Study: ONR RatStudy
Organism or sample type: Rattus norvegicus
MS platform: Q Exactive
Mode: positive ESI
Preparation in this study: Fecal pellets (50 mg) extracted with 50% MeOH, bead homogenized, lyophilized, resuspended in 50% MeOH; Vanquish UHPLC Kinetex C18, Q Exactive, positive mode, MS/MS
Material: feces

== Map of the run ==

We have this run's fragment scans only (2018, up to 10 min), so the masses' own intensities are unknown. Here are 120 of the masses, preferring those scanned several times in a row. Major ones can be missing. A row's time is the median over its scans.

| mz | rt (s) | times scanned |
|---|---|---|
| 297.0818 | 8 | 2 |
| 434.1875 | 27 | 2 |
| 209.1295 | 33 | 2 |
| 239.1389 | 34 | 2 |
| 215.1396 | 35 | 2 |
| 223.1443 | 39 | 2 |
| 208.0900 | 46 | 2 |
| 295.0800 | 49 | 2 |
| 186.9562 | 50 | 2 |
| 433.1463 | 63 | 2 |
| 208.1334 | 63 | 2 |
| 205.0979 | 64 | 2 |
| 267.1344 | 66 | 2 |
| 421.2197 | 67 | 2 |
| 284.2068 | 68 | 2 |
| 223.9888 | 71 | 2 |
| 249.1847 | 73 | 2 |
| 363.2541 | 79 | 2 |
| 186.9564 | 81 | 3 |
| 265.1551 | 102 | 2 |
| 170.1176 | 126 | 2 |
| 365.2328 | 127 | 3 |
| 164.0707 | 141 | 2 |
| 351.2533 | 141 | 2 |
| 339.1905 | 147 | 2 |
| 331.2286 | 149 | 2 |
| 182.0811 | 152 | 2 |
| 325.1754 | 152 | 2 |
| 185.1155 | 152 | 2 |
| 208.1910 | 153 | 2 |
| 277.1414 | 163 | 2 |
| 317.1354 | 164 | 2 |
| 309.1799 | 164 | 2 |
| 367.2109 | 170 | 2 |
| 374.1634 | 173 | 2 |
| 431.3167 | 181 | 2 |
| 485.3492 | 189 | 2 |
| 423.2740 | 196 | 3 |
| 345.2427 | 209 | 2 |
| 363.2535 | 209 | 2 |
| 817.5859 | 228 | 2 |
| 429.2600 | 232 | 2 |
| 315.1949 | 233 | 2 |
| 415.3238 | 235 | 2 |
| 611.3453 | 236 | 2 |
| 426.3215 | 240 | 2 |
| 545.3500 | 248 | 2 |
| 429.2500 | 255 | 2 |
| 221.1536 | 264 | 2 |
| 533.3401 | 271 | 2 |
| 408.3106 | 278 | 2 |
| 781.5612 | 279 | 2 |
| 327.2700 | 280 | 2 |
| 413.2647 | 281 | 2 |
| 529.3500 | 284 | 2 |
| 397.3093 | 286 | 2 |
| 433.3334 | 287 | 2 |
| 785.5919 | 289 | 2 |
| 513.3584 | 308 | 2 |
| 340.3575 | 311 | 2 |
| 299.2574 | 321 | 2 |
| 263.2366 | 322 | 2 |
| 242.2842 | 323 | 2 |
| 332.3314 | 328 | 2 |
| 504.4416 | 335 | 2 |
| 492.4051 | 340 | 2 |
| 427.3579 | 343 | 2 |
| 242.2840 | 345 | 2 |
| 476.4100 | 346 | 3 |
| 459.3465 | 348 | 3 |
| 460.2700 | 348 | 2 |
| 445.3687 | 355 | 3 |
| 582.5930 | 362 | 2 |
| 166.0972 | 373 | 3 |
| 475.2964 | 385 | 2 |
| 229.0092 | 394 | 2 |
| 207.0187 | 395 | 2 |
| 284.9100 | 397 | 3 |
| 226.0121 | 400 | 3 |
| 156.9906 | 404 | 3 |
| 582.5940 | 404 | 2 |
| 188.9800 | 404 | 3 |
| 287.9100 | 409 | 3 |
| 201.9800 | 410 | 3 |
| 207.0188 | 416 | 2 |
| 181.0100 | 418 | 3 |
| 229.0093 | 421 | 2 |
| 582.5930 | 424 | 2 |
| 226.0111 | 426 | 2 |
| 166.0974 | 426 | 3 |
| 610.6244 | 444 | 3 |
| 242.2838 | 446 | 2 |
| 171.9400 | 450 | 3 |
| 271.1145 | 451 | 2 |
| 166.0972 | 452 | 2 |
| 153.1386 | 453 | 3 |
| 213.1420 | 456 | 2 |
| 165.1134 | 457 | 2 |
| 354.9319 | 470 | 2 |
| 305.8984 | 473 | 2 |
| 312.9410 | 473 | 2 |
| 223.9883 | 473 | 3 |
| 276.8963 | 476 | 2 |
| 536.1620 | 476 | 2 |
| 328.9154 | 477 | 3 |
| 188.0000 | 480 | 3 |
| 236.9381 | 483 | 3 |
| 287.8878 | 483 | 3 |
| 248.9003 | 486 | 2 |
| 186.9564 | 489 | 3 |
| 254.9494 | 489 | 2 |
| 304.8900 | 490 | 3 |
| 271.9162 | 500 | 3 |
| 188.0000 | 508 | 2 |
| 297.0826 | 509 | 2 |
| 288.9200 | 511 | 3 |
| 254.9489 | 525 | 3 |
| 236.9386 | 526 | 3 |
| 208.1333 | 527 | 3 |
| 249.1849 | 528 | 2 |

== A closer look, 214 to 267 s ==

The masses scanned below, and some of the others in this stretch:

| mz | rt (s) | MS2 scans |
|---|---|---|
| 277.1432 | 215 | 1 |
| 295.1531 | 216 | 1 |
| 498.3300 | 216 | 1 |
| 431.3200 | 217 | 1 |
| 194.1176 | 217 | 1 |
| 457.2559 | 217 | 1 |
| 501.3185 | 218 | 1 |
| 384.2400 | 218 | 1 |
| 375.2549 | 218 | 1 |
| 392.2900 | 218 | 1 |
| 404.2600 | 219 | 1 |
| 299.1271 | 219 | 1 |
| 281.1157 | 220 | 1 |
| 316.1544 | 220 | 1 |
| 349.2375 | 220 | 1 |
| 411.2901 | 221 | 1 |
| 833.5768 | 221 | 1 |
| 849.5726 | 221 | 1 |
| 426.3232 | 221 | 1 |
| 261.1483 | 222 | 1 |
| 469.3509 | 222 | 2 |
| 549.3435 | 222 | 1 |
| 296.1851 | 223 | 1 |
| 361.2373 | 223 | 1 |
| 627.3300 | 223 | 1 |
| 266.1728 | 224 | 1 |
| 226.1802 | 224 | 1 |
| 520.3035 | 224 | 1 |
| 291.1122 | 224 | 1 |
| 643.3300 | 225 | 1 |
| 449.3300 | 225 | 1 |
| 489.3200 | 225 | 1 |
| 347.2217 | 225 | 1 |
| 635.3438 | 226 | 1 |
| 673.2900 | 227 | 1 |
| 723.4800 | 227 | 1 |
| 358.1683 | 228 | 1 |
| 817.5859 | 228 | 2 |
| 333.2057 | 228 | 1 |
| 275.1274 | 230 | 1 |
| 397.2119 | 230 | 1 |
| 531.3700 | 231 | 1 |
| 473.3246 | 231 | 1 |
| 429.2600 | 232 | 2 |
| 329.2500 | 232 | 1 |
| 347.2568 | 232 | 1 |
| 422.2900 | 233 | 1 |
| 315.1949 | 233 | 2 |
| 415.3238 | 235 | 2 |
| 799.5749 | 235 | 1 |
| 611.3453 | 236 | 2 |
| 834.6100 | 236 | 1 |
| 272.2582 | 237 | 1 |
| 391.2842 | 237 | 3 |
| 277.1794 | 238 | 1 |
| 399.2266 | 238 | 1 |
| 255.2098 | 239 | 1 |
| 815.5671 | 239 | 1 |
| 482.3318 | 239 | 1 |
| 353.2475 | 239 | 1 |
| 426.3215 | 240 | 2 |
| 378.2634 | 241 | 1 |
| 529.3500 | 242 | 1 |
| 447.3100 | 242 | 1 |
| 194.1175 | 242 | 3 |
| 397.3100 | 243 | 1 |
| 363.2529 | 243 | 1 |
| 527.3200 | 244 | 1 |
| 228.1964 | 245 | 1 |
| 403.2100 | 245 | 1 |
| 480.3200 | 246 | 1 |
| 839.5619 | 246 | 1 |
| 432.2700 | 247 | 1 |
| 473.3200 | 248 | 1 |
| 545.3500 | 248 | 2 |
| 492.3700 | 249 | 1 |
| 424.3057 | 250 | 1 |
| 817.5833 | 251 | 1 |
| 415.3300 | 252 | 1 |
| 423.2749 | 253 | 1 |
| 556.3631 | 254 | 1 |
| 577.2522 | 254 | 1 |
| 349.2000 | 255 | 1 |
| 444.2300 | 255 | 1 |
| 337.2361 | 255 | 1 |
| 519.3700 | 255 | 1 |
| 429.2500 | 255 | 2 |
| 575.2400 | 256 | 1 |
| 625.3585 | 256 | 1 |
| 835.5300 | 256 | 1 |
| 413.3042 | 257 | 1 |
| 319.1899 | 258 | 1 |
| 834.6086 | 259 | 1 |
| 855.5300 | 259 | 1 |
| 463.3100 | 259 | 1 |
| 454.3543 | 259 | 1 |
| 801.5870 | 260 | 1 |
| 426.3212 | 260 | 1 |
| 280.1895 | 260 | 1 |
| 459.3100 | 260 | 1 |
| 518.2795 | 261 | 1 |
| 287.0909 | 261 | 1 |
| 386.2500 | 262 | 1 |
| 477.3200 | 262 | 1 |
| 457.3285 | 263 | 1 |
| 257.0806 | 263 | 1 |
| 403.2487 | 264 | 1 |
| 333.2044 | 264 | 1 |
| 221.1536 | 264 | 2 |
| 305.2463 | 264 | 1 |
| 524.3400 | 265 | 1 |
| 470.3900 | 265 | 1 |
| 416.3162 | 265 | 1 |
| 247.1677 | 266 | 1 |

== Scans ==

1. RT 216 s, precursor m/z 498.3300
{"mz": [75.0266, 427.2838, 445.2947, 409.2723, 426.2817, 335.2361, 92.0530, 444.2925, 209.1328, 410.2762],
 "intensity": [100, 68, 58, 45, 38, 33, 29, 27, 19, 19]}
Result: Unknown.

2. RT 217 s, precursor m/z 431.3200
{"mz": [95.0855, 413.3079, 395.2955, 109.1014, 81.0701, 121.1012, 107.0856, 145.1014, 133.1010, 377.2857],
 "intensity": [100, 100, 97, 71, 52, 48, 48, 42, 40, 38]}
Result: Ranked ion formulas (unconfirmed): C24H47O4S+ 0.28. Mass differences fit H2O to 413.3079. Small ions: 121.1012 C9H13+, 109.1014 C8H13+, 107.0856 C8H11+, 95.0855 C7H11+, 81.0701 C6H9+.

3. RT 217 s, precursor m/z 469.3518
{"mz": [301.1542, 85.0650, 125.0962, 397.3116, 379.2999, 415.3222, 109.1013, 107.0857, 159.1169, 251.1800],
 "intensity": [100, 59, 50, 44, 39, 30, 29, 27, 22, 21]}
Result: Likely formula C27H48O6 ([M+H]+, ion C27H49O6+). A better scan would help confirm this.

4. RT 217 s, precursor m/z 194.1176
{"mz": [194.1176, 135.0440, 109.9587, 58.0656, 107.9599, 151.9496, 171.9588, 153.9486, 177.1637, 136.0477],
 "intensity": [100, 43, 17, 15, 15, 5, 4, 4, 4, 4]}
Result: Likely formula C11H15NO2 ([M+H]+, ion C11H16NO2+).

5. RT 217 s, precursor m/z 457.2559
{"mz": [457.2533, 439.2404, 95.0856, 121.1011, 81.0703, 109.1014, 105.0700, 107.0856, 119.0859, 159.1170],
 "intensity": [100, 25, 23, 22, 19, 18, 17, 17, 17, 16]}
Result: Likely formula C25H38O6 ([M+Na]+, ion C25H38NaO6+). A better scan would help confirm this.

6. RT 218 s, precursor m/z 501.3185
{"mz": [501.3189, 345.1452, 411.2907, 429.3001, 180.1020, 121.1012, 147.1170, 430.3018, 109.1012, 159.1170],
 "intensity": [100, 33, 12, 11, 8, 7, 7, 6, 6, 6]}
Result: Tentative composition C30H45O6+. This spectrum alone may not be enough to confirm it.

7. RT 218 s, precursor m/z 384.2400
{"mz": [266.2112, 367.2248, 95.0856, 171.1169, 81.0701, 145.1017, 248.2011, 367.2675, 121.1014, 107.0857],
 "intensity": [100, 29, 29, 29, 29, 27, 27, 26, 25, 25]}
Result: Tentative composition C20H34NO6+. A better scan would help confirm this.

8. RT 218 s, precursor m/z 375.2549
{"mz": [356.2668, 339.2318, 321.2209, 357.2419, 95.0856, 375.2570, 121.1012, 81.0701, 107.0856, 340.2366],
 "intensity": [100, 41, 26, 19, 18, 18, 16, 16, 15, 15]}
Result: Composition C23H35O4+; not identified further.

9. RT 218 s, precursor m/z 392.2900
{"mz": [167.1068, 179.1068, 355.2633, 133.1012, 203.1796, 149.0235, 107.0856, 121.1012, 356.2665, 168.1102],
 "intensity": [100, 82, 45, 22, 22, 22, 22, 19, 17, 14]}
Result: Tentative composition C24H39O4+. The selected precursor is its M+1 isotope peak.

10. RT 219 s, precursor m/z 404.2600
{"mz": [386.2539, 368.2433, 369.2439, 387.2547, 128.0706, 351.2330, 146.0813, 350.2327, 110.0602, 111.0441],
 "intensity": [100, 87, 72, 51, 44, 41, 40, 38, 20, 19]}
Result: Small ions: 146.0813 C6H12NO3+.

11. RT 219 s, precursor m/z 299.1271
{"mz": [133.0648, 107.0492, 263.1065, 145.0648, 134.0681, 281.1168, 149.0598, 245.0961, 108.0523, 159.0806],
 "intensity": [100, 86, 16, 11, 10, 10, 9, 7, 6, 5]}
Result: Neutral formula C18H18O4 ([M+H]+); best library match Enterolactone, SMILES O=C1OCC(Cc2cccc(O)c2)C1Cc1cccc(O)c1.

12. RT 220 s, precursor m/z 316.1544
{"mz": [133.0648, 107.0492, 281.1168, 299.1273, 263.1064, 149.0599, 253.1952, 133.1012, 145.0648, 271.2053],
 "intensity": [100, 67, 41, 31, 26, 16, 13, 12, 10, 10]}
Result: Comes out with scan 11, and the two masses fit one molecule, C18H18O4, as [M+H]+ there and [M+NH4]+ here. That would make the ion C18H22NO4+.

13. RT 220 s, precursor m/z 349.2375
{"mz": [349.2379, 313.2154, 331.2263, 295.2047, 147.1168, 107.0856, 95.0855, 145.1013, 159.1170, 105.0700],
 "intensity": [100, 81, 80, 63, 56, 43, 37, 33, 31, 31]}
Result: [M+H]+ of C21H32O4; a weak lead is Alfadolone, CC12CC(=O)C3C(CCC4CC(O)CCC43C)C1CCC2C(=O)CO or something close to it.
Structure candidates for C21H32O4 [M+H]+, most likely first: Alfadolone, CC12CC(=O)C3C(CCC4CC(O)CCC43C)C1CCC2C(=O)CO, p=0.46; CC(=O)C1(O)CCC2C3CCC4CC(O)CCC4(C)C3C(=O)CC21C, p=0.20; CC(=O)C1CCC2C3CCC4CC(O)C(O)CC4(C)C3C(=O)CC12C, p=0.07; something else, p=0.27

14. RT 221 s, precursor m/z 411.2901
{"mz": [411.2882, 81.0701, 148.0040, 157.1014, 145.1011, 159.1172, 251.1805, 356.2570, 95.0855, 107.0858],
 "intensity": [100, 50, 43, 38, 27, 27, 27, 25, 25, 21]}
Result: Likely formula C27H42O5 ([M+H-2H2O]+, ion C27H39O3+).

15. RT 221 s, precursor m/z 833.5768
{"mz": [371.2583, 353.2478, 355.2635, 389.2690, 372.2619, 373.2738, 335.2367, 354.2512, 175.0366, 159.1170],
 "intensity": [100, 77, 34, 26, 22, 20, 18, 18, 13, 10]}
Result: Small ions: 159.1170 C12H15+.

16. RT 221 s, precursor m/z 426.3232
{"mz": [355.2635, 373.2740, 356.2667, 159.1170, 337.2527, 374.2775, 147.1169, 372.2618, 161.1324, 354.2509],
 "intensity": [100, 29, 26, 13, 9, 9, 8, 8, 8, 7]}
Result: Likely Muricholic acid, CC(CCC(=O)O)C1CCC2C3C(O)C(O)C4CC(O)CCC4(C)C3CCC12C (C24H40O5, [M+NH4]+).
Structure candidates for C24H40O5 [M+NH4]+, most likely first: Muricholic acid, CC(CCC(=O)O)C1CCC2C3C(O)C(O)C4CC(O)CCC4(C)C3CCC12C, p=0.72; CC(CCC(=O)O)C1CCC2C3C(O)CC4CC(O)CCC4(C)C3C(O)CC12C, p=0.05; something else, p=0.23

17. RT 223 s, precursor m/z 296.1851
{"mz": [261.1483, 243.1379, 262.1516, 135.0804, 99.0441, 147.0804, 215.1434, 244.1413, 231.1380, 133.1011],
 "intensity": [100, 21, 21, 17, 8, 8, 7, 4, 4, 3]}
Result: Tentative composition C16H26NO4+.

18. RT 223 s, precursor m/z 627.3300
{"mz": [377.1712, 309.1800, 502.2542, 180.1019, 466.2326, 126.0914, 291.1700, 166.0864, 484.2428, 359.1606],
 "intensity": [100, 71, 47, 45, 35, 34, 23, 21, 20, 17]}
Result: No confident match or formula.

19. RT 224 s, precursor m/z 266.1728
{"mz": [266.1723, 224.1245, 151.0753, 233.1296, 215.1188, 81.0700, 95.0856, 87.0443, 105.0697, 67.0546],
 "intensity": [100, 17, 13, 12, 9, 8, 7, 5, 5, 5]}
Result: Small ions: 95.0856 C7H11+, 87.0443 C4H7O2+, 81.0700 C6H9+, 67.0546 C5H7+.

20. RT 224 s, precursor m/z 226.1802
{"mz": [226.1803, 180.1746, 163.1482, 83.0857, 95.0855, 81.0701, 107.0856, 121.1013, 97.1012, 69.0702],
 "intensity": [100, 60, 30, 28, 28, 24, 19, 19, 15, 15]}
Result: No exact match. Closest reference: FA 13:1;O2 ([M+H-H2O]+ 227.1642), shifted by -0.9840 (+HN -O). (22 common, 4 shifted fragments) That gives C13H24NO2+. The scaffold is a hypothesis.

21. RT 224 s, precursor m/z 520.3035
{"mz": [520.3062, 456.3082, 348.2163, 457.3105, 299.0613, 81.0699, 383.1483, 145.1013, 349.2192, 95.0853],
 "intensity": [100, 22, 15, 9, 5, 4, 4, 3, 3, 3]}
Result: Small ions: 145.1013 C11H13+, 95.0853 C7H11+, 81.0699 C6H9+.

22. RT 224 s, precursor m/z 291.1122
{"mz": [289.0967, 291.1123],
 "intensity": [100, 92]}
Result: Ranked ion formulas (unconfirmed): C18H15N2O2+ 0.77. The first would be C18H14N2O2 as [M+H]+.

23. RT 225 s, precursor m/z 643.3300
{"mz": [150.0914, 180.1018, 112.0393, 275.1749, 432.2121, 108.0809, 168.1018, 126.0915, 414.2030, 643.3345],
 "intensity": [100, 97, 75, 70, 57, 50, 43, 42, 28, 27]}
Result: Tentative composition C33H47N4O9+. This ion alone may not settle the call.

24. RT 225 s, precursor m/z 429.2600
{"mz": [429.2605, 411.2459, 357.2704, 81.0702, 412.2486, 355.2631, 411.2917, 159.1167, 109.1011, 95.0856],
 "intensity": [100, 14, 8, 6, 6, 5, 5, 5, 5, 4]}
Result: Likely formula C24H38O5 ([M+Na]+, ion C24H38NaO5+). A better scan would help confirm this.
Structure candidates for C24H38O5 [M+Na]+, most likely first: 3beta,7alpha,12alpha-Trihydroxychol-5-en-24-oic Acid, CC(CCC(=O)O)C1CCC2C3C(O)C=C4CC(O)CCC4(C)C3CC(O)C12C, p=0.13; something else, p=0.87

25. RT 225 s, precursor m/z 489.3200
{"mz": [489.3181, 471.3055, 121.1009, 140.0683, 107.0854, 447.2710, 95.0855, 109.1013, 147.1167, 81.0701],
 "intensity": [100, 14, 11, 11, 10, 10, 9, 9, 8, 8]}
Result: Tentative composition C29H45O6+.

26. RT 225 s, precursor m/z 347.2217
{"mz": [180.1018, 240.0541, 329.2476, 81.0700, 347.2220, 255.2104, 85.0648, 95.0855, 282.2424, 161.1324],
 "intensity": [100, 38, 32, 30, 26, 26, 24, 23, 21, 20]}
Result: Tentative composition C21H31O4+.

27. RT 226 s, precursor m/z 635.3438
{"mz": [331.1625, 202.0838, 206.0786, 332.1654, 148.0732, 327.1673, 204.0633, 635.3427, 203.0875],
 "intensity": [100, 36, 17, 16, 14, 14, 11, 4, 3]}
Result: Likely formula C33H48N4O7 ([M+Na]+, ion C33H48N4NaO7+). This ion alone may not settle the call.

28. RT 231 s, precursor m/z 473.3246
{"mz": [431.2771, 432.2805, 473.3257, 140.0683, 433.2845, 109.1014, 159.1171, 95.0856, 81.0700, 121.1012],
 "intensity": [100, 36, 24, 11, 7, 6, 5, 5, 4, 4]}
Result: Tentative composition C27H46NaO5+.

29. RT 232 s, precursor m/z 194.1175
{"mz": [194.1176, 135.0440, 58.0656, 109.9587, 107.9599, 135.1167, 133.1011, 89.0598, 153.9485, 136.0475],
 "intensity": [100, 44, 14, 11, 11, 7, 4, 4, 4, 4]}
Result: Likely formula C11H15NO2 ([M+H]+, ion C11H16NO2+).

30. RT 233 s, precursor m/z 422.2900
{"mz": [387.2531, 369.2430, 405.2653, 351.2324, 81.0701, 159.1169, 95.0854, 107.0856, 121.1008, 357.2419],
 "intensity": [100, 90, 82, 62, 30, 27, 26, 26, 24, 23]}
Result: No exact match. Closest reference: Dehydrocholic acid, CC(CCC(=O)O)C1CCC2C3C(=O)CC4CC(=O)CCC4(C)C3CC(=O)C12C ([M+NH4]+ 420.2744), shifted by +2.0157 (+H2). (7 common, 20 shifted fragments) Ion C24H40NO5+, neutral C24H36O5. The link is tentative.

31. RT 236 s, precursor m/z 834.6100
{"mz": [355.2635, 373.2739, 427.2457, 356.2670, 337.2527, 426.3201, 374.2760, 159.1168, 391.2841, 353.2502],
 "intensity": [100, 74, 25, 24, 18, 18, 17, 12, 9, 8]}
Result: Level 3: C24H40O5 | [2M+NH4]+ | cholic acid or isomer | CC(CCC(=O)O)C1CCC2C3C(O)CC4CC(O)CCC4(C)C3CC(O)C12C

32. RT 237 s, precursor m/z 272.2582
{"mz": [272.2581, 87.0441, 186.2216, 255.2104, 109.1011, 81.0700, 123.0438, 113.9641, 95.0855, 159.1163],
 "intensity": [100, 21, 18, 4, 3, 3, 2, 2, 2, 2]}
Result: Composition C16H34NO2+; not identified further.

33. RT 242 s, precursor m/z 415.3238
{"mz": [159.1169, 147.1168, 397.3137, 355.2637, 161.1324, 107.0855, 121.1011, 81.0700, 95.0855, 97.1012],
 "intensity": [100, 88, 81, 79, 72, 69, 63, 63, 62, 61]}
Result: Ranked ion formulas (unconfirmed): C24H47O3S+ 0.38. Mass differences fit H2O to 397.3137. Small ions: 161.1324 C12H17+, 159.1169 C12H15+, 147.1168 C11H15+, 121.1011 C9H13+, 107.0855 C8H11+.

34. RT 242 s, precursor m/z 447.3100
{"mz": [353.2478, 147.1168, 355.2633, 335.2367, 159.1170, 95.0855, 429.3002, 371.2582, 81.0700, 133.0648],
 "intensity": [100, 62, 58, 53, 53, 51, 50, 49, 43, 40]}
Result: Tentative composition C27H43O5+. A better scan would help confirm this.

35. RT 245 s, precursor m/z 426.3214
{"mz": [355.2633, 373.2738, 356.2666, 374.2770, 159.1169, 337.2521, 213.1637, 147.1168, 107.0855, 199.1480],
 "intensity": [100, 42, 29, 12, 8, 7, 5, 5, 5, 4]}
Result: Elutes with scan 31, and together they fit one molecule, C24H40O5, as [2M+NH4]+ there and [M+NH4]+ here. Putatively cholic acid (C24H40O5, [M+NH4]+): C1C2C(C(O)CC3CC(O)CCC32C)C2CCC(C(C)CCC(=O)O)C2(C)C1O

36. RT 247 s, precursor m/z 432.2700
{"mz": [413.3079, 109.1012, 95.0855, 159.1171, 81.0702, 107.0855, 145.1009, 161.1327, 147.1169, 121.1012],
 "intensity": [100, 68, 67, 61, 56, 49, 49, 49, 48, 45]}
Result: Small ions: 159.1171 C12H15+, 109.1012 C8H13+, 107.0855 C8H11+, 95.0855 C7H11+, 81.0702 C6H9+.

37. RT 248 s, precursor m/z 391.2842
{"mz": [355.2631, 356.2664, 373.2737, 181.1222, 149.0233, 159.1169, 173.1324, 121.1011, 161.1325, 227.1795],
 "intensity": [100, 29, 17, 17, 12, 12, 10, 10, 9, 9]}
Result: [M+H-H2O]+ of C24H40O5; probably cholic acid, CC(CCC(=O)O)C1CCC2C3C(O)CC4CC(O)CCC4(C)C3CC(O)C12C or a near isomer.
Structure candidates, most likely first: cholic acid, CC(CCC(=O)O)C1CCC2C3C(O)CC4CC(O)CCC4(C)C3CC(O)C12C as [M+H-H2O]+, p=0.35; CC(CCC(=O)O)C1CCC2C3CCC4CC(O)CCC4(C)C34OC4CC12C as [M+H]+, p=0.04; 3beta-Hydroxy-11-oxo-5beta-cholan-24-oic Acid, CC(CCC(=O)O)C1CCC2C3CCC4CC(O)CCC4(C)C3C(=O)CC12C as [M+H]+, p=0.04; CC(CCC(=O)O)C1CCC2C3C(O)CC4CC(O)CCC4(C)C3C(O)CC12C as [M+H-H2O]+, p=0.04; 3alpha,12alpha,15alpha-Trihydroxy-5beta-cholan-24-oic Acid, CC(CCC(=O)O)C1CC(O)C2C3CCC4CC(O)CCC4(C)C3CC(O)C12C as [M+H-H2O]+, p=0.04; something else, p=0.49

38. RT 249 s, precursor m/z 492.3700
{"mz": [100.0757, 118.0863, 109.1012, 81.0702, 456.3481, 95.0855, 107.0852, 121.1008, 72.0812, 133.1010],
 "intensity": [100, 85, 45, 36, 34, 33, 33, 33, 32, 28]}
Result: Composition C29H50NO5+; not identified further.

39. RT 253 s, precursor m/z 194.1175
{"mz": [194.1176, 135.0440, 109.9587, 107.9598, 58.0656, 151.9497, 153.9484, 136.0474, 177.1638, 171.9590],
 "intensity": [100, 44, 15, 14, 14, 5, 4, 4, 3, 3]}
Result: Likely formula C11H15NO2 ([M+H]+, ion C11H16NO2+).

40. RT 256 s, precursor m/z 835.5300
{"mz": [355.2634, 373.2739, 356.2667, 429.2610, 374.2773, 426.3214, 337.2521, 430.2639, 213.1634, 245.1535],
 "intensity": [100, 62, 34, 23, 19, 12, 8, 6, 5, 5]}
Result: Tentative composition C48H76NaO10+. This ion alone may not settle the call.

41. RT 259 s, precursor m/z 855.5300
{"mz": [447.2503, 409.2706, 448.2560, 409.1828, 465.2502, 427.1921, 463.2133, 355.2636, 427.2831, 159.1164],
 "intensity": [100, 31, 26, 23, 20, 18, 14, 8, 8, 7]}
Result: Small ions: 159.1164 C12H15+.

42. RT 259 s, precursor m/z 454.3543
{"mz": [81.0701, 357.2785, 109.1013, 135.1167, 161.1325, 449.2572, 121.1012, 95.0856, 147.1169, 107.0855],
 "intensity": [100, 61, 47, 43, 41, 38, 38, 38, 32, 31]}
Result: Composition C26H48NO5+; not identified further.

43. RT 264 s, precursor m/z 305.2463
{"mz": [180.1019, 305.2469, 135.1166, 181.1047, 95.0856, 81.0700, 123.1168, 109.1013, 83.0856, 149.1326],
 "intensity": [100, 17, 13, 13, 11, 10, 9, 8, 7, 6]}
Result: Composition C20H33O2+; not identified further. Some main peaks are unassigned, so the spectrum may be mixed.

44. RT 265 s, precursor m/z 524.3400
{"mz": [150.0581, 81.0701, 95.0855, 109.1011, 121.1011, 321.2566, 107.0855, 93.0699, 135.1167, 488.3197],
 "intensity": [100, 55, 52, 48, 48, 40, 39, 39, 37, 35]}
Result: Composition C29H50NO5S+; not identified further.

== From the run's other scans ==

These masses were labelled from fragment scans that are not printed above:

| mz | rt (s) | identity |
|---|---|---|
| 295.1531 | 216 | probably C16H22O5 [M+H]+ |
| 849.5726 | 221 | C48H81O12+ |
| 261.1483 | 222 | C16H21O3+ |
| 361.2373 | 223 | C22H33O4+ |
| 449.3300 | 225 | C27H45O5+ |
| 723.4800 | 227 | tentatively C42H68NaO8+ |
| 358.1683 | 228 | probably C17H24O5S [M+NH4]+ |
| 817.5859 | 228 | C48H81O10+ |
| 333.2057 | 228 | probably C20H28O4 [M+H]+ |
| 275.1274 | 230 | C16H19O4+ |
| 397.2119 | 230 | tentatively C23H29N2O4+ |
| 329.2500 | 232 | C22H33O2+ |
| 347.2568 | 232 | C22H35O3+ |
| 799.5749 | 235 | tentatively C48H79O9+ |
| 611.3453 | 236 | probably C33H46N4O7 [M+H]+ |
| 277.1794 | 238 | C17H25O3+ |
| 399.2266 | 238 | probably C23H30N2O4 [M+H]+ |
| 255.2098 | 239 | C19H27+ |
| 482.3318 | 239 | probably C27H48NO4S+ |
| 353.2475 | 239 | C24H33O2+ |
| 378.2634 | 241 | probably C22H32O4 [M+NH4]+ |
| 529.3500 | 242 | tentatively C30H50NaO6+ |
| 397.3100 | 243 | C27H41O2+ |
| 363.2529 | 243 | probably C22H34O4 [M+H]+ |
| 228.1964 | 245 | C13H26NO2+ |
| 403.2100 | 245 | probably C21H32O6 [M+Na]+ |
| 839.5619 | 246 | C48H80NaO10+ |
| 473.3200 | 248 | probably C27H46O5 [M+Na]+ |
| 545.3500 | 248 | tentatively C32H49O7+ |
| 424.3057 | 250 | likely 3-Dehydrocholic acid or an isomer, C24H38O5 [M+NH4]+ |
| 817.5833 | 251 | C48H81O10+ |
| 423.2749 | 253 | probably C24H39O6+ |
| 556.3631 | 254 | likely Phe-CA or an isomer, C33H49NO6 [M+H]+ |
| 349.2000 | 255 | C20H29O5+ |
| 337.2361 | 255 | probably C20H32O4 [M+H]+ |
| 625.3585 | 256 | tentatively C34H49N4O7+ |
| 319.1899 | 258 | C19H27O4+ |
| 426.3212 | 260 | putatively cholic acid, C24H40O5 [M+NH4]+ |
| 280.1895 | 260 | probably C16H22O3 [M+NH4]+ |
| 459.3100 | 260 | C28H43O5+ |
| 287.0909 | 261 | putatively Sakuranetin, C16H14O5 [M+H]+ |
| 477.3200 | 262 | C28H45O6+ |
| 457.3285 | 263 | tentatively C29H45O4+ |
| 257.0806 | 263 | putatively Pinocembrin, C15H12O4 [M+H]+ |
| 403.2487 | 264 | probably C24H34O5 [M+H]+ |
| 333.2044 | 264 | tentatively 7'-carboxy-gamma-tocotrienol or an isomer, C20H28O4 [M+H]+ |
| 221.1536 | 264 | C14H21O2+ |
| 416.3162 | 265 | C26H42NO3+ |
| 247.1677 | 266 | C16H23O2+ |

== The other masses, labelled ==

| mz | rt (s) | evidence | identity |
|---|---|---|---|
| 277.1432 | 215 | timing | probably [M+H-H2O]+ of the molecule that gives 295.1531 (C16H22O5) |
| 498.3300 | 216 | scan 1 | unassigned |
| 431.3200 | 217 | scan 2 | unassigned |
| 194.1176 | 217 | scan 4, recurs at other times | probably C11H15NO2 [M+H]+ (perhaps background, or a peak's tail) |
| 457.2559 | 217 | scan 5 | probably C25H38O6 [M+Na]+ |
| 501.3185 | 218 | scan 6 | tentatively C30H45O6+ |
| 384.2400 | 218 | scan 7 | tentatively C20H34NO6+ |
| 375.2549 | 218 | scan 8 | C23H35O4+ |
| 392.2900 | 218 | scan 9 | perhaps an isotope peak of C24H39O4+ |
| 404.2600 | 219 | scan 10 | unassigned |
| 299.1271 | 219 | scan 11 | putatively Enterolactone, C18H18O4 [M+H]+ |
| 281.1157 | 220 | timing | probably [M+H-H2O]+ of the molecule that gives 299.1271 (putatively Enterolactone) |
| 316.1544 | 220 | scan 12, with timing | probably [M+NH4]+ of the molecule that gives 299.1271 (putatively Enterolactone) |
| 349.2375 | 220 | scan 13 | tentatively Alfadolone or an isomer, C21H32O4 [M+H]+ |
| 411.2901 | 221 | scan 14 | probably C27H42O5 [M+H-2H2O]+ |
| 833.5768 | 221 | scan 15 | unassigned |
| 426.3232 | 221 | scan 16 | likely Muricholic acid, C24H40O5 [M+NH4]+ |
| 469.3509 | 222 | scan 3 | probably C27H48O6 [M+H]+ |
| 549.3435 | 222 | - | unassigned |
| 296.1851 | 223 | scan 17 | tentatively C16H26NO4+ |
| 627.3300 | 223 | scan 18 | unassigned |
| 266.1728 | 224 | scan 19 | unassigned |
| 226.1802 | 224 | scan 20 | C13H24NO2+ |
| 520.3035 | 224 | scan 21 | unassigned |
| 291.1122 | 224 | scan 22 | unassigned |
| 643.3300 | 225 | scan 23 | tentatively C33H47N4O9+ |
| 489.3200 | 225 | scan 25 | tentatively C29H45O6+ |
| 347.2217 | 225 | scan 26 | tentatively C21H31O4+ |
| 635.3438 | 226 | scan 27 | probably C33H48N4O7 [M+Na]+ |
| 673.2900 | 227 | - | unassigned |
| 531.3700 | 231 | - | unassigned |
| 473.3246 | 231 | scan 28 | tentatively C27H46NaO5+ |
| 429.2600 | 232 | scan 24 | probably C24H38O5 [M+Na]+ |
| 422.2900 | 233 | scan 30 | probably C24H36O5 [M+NH4]+ |
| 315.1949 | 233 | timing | probably [M+H-H2O]+ of the molecule that gives 333.2057 (C20H28O4) |
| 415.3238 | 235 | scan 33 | unassigned |
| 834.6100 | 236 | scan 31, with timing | probably [2M+NH4]+ of the molecule that gives 426.3215 (putatively cholic acid) |
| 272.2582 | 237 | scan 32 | C16H34NO2+ |
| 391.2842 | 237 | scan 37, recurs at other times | likely cholic acid or an isomer, C24H40O5 [M+H-H2O]+ (perhaps background, or a peak's tail) |
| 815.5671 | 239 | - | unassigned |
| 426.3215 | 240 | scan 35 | putatively cholic acid, C24H40O5 [M+NH4]+ |
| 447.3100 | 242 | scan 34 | tentatively C27H43O5+ |
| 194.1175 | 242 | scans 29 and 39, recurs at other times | probably C11H15NO2 [M+H]+ (perhaps background, or a peak's tail) |
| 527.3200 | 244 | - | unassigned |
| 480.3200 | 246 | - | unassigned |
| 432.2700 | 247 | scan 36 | unassigned |
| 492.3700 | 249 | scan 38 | C29H50NO5+ |
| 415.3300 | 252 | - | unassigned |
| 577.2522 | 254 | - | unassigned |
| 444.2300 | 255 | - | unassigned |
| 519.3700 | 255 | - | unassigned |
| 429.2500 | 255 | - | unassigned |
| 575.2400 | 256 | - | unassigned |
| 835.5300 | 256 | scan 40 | tentatively C48H76NaO10+ |
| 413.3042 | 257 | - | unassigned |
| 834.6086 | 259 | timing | probably [2M+NH4]+ of the molecule that gives 426.3212 (putatively cholic acid) |
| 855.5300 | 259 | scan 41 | unassigned |
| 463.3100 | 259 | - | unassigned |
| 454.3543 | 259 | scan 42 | C26H48NO5+ |
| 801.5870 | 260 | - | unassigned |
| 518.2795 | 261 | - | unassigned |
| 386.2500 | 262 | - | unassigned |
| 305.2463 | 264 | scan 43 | probably C20H33O2+ (the spectrum may be mixed) |
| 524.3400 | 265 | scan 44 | C29H50NO5S+ |
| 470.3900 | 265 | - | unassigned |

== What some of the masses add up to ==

- At 216 s, 2 masses probably come from one molecule, C16H22O5: 295.1531 [M+H]+ and 277.1432 [M+H-H2O]+.
- At 219 s, 3 masses probably come from one molecule, putatively Enterolactone (C18H18O4): 299.1271 [M+H]+, 316.1544 [M+NH4]+ and 281.1157 [M+H-H2O]+.
- At 228 s, 2 masses probably come from one molecule, C20H28O4: 333.2057 [M+H]+ and 315.1949 [M+H-H2O]+.
- At 240 s, 2 masses probably come from one molecule, putatively cholic acid (C24H40O5): 426.3215 [M+NH4]+ and 834.6100 [2M+NH4]+.
- At 260 s, 2 masses probably come from one molecule, putatively cholic acid (C24H40O5): 426.3212 [M+NH4]+ and 834.6086 [2M+NH4]+.